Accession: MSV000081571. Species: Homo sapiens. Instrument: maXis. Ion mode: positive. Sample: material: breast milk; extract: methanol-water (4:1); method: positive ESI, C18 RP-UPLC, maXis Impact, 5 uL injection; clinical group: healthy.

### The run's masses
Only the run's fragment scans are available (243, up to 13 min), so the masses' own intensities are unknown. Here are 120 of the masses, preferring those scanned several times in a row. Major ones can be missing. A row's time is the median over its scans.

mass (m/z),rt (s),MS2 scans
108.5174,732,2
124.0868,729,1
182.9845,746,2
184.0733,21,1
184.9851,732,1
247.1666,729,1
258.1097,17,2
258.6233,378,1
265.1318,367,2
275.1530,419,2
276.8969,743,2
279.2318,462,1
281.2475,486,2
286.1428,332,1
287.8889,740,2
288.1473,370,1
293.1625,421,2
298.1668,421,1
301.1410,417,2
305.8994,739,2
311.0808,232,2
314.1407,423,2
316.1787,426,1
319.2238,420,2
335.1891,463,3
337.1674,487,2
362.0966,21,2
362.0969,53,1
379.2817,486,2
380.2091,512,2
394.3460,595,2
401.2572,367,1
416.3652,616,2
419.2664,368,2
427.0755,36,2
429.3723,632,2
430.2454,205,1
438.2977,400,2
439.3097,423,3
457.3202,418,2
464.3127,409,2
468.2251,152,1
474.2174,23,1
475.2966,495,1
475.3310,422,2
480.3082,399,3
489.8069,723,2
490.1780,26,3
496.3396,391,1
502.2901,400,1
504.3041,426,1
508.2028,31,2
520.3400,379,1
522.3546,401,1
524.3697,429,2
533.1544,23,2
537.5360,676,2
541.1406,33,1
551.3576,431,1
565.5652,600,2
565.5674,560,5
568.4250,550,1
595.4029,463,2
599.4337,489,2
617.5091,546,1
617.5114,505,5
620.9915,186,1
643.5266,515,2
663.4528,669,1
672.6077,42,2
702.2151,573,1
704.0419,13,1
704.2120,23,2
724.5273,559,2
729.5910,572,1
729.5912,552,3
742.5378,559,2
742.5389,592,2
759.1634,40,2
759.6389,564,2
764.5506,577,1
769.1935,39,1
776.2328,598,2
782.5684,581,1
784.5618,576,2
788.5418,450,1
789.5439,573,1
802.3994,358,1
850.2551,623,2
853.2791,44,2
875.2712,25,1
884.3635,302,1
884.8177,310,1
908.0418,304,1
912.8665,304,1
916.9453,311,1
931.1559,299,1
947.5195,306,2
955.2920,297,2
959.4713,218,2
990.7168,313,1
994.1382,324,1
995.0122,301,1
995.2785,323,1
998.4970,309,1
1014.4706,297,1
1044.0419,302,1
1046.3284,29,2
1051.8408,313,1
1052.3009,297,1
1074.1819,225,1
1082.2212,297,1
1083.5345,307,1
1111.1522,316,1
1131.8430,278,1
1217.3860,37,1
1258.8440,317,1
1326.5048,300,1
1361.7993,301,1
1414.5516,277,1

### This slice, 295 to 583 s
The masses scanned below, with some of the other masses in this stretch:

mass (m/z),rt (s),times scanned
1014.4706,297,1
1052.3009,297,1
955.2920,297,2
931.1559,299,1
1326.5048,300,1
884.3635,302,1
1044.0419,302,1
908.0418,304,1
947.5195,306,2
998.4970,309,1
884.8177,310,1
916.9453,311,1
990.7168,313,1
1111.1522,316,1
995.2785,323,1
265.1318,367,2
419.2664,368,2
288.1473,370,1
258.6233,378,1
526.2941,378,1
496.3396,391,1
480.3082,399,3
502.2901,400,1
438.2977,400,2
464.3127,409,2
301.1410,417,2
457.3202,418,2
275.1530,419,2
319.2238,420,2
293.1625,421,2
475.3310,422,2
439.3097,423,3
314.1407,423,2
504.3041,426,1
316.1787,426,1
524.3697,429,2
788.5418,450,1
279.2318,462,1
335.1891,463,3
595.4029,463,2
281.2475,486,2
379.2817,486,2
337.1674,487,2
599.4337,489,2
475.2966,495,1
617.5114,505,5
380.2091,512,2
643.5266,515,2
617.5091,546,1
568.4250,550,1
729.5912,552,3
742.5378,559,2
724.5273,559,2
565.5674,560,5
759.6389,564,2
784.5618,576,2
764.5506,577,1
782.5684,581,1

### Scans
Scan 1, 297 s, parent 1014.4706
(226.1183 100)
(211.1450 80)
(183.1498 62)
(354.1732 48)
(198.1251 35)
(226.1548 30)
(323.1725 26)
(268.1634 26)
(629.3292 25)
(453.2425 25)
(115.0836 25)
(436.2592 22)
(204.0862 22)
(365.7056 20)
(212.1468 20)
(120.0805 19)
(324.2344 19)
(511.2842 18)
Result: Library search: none. Formula: undetermined. Low-mass fragments fit 120.0805 C8H10N+. Commonly read as 120.0805 (phenylalanine immonium), though other structures fit.

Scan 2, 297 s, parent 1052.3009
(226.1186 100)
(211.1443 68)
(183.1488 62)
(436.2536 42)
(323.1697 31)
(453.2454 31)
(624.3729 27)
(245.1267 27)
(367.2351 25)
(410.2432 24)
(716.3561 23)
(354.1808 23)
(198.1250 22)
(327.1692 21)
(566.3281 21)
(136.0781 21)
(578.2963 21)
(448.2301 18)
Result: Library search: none. Formula: undetermined.

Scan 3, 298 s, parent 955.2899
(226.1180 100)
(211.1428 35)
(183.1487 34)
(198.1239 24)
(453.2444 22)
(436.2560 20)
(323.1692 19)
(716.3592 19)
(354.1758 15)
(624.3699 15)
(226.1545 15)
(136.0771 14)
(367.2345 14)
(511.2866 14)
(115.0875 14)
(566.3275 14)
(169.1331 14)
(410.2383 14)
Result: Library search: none. Formula: undetermined. Low-mass fragments fit 169.1331 C9H17N2O+.

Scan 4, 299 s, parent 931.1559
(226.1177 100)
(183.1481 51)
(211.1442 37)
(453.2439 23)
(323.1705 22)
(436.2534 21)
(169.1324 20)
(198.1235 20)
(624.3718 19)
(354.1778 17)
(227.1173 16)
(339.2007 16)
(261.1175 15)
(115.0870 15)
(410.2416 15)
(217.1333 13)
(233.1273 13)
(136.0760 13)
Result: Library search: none. Formula: undetermined. Low-mass fragments fit 136.0760 C8H10NO+, 115.0870 C5H11N2O+.

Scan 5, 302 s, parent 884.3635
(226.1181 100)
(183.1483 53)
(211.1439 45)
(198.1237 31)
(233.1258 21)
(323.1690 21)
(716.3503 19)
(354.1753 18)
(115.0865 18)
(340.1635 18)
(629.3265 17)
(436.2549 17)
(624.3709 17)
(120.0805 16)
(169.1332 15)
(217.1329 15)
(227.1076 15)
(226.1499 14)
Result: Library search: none. Formula: undetermined. Low-mass fragments fit 169.1332 C9H17N2O+, 120.0805 C8H10N+, 115.0865 C5H11N2O+. Commonly read as 120.0805 (phenylalanine immonium), though other structures fit.

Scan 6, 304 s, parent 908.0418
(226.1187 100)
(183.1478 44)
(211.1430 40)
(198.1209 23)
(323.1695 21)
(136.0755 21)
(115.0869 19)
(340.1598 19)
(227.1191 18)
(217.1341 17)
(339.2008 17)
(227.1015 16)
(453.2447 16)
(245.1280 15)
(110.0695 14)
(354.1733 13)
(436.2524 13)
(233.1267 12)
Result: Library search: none. Formula: undetermined. Low-mass fragments fit 136.0755 C8H10NO+, 115.0869 C5H11N2O+. Commonly read as 136.0755 (tyrosine immonium), though other structures fit.

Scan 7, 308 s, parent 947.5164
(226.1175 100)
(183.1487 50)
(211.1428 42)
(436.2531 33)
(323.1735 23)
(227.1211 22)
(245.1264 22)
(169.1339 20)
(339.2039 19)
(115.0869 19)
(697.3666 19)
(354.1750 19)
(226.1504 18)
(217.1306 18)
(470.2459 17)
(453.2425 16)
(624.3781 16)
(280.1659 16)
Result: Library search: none. Formula: undetermined. Low-mass fragments fit 169.1339 C9H17N2O+, 115.0869 C5H11N2O+.

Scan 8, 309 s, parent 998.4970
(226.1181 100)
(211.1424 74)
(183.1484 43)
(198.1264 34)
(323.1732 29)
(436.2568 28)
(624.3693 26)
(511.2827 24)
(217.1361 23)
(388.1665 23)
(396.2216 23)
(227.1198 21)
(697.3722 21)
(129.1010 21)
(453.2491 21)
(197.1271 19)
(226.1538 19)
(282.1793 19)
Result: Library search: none. Formula: undetermined.

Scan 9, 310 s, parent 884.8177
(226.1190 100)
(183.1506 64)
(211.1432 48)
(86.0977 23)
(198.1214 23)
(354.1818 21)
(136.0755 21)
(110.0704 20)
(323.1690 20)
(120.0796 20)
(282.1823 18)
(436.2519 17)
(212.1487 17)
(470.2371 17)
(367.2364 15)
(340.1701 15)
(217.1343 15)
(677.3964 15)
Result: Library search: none. Formula: undetermined. Low-mass fragments fit 136.0755 C8H10NO+, 120.0796 C8H10N+, 110.0704 C5H8N3+. Commonly read as 136.0755 (tyrosine immonium), 120.0796 (phenylalanine immonium), 110.0704 (histidine immonium), though other structures fit.

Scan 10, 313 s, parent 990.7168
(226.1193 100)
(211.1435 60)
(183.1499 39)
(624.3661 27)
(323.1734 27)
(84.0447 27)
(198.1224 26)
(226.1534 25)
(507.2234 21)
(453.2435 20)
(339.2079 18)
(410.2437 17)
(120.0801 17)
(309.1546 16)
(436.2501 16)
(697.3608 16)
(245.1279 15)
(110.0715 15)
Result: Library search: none. Formula: undetermined. Low-mass fragments fit 120.0801 C8H10N+, 84.0447 C4H6NO+. Commonly read as 120.0801 (phenylalanine immonium), 84.0447 (glutamate or glutamine fragment), though other structures fit.

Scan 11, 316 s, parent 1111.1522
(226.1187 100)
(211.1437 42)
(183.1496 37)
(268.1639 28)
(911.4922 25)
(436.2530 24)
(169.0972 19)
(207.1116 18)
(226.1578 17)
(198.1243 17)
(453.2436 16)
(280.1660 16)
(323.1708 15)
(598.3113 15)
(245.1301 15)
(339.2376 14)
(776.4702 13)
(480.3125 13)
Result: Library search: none. Formula: undetermined.

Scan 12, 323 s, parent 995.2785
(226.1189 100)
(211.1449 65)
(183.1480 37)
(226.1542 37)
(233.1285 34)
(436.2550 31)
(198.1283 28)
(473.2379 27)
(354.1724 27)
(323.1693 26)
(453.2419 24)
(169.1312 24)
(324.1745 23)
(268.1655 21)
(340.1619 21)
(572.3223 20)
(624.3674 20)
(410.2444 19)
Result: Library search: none. Formula: undetermined.

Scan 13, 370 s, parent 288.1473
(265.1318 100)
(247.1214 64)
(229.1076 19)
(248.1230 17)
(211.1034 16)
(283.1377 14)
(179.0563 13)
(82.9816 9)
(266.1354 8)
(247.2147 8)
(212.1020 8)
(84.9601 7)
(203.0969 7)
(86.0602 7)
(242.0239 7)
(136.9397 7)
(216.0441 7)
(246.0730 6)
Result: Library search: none. Formula: undetermined. Low-mass fragments fit 86.0602 C4H8NO+.

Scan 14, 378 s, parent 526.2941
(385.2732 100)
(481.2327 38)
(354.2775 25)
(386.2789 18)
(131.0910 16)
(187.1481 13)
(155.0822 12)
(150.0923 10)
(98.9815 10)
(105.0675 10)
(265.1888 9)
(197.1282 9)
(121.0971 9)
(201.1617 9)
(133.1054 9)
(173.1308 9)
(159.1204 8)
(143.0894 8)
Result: lysophosphatidylethanolamine; LPE 22:6; C27H44NO7P; [M+H]+. The chain is known only by its carbons and double bonds.
Annotated peaks:
155.0822: C5H16O3P+
187.1481: C14H19+
385.2732: C25H37O3+
481.2327: C25H38O7P+ (C2H7N lost)

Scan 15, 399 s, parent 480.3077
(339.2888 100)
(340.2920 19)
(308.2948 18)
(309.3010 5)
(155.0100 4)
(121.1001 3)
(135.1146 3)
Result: LPE 18:1, C23H46NO7P, [M+H]+; lysophosphatidylethanolamine by its class-specific fragments.
Annotated peaks:
308.2948: C20H38NO+
339.2888: C21H39O3+

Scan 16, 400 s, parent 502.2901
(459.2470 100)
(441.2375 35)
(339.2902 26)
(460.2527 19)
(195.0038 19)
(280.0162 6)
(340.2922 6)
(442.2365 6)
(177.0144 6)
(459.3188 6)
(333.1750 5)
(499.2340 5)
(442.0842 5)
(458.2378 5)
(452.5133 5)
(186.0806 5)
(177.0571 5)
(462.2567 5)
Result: Appears at about the same time as scan 15, and the two masses fit one molecule, C23H46NO7P, as [M+H]+ there and [M+Na]+ here. Level 3: C23H46NO7P | [M+Na]+ | LPE 18:1 or isomer. The chain is known only by its carbons and double bonds.
Annotated peaks:
339.2902: C21H39O3+
441.2375: C21H39NaO6P+ (C2H7NO lost)
459.2470: C21H41NaO7P+ (C2H5N lost)

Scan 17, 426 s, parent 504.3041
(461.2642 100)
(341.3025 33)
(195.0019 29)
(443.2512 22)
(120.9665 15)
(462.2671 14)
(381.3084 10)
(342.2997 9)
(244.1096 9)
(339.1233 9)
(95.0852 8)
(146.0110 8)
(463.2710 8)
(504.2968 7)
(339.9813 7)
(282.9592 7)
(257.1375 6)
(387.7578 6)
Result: Tentative: LPE 18:0 (C23H48NO7P, [M+Na]+). Branching and the place of the chain on the backbone are not determined. Class: lysophosphatidylethanolamine.
Annotated peaks:
95.0852: C7H11+
195.0019: C3H9NaO6P+
341.3025: C21H41O3+
443.2512: C21H41NaO6P+ (C2H7NO lost)
461.2642: C21H43NaO7P+ (C2H5N lost)

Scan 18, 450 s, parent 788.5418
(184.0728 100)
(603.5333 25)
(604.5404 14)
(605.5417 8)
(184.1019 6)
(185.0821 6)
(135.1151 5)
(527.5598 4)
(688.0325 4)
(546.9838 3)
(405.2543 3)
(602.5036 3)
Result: Ion C42H79NO10P+, likely [M+H]+ of C42H78NO10P; structure open. Likely class: Glycerophospholipids.
Annotated peaks:
184.0728: C5H15NO4P+
603.5333: C39H71O4+
604.5404: C35H75NO4P+

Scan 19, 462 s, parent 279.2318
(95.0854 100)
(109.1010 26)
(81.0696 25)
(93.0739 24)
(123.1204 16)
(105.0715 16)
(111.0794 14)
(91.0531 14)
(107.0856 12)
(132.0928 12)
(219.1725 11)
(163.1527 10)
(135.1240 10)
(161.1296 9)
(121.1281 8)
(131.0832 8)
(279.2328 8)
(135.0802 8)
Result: Ion formula C18H31O2+; adduct and structure open.
Annotated peaks:
81.0696: C6H9+
91.0531: C7H7+
95.0854: C7H11+
107.0856: C8H11+
109.1010: C8H13+
111.0794: C7H11O+
132.0928: C10H12+•
135.0802: C9H11O+
219.1725: C15H23O+ (C3H8O lost)
279.2328: C18H31O2+ precursor

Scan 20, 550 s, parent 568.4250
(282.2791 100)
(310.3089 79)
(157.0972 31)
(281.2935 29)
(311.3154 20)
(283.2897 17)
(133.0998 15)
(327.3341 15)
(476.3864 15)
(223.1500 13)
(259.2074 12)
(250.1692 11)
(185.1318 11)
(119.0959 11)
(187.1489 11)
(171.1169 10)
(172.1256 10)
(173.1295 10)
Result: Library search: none. Formula: undetermined. Low-mass fragments fit 171.1169 C13H15+.

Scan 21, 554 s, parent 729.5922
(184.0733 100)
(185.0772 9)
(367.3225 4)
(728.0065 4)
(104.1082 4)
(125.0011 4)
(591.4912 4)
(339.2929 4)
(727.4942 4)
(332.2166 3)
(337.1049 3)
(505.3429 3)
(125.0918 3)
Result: Fragments are those of a sphingomyelin. Mass fits SM 36:2;O2, C41H81N2O6P, as [M+H]+. Only the total of carbons and double bonds is known.
Annotated peaks:
184.0733: C5H15NO4P+

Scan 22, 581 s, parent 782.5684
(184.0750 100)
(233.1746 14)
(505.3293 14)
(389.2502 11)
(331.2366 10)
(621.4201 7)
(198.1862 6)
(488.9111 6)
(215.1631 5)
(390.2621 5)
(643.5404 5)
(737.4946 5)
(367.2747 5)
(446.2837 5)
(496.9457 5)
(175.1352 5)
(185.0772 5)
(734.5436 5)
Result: [M+H]+ of PC 36:4, C44H80NO8P.
Annotated peaks:
184.0750: C12H10NO+
215.1631: C12H23O3+
233.1746: C12H25O4+
390.2621: C23H36NO4+
505.3293: C26H50O7P+
643.5404: C38H76O5P+
734.5436: C43H77NO6P+ (CH4O2 lost)

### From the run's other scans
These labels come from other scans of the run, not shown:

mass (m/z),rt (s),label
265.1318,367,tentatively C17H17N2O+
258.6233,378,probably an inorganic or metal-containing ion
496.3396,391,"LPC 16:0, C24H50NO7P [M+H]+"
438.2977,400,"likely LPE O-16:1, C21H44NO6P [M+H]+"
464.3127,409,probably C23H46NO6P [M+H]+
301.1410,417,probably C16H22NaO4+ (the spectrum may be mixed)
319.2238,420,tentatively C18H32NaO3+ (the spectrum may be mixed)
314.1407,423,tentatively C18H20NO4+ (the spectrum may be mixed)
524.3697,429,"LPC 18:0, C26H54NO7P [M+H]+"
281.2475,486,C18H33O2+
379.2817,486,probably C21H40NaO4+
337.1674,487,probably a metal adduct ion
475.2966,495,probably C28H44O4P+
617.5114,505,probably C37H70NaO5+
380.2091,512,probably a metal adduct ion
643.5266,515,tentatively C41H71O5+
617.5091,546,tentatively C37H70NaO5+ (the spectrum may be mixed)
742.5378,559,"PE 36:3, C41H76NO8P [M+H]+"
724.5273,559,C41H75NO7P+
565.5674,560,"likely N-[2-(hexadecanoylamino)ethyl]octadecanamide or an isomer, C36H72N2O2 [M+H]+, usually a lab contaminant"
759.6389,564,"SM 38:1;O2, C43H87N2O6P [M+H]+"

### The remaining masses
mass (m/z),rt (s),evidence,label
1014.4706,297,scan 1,unassigned
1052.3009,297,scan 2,unassigned
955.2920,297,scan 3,unassigned
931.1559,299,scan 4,unassigned
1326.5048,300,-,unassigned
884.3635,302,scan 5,unassigned
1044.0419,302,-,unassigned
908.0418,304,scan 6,unassigned
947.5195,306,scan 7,unassigned
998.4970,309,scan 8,unassigned
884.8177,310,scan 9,unassigned
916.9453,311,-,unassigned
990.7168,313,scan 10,unassigned
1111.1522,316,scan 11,unassigned
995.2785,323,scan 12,unassigned
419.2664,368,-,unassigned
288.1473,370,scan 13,unassigned
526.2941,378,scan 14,"LPE 22:6, C27H44NO7P [M+H]+"
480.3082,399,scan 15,"LPE 18:1, C23H46NO7P [M+H]+"
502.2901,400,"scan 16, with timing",probably [M+Na]+ of the molecule that gives 480.3082 (LPE 18:1)
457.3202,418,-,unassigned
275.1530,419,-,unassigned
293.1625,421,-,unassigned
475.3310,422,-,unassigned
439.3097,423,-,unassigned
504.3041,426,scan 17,"tentatively LPE 18:0 or an isomer, C23H48NO7P [M+Na]+"
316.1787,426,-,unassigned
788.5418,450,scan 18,probably C42H78NO10P [M+H]+
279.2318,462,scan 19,C18H31O2+
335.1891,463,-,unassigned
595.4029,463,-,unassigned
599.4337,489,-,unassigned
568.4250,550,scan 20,unassigned
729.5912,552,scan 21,"SM 36:2;O2, C41H81N2O6P [M+H]+"
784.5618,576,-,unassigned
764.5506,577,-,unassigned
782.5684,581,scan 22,"PC 36:4, C44H80NO8P [M+H]+"

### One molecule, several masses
- At 399 s, 2 masses probably come from one molecule, LPE 18:1 (C23H46NO7P): 480.3082 [M+H]+ and 502.2901 [M+Na]+.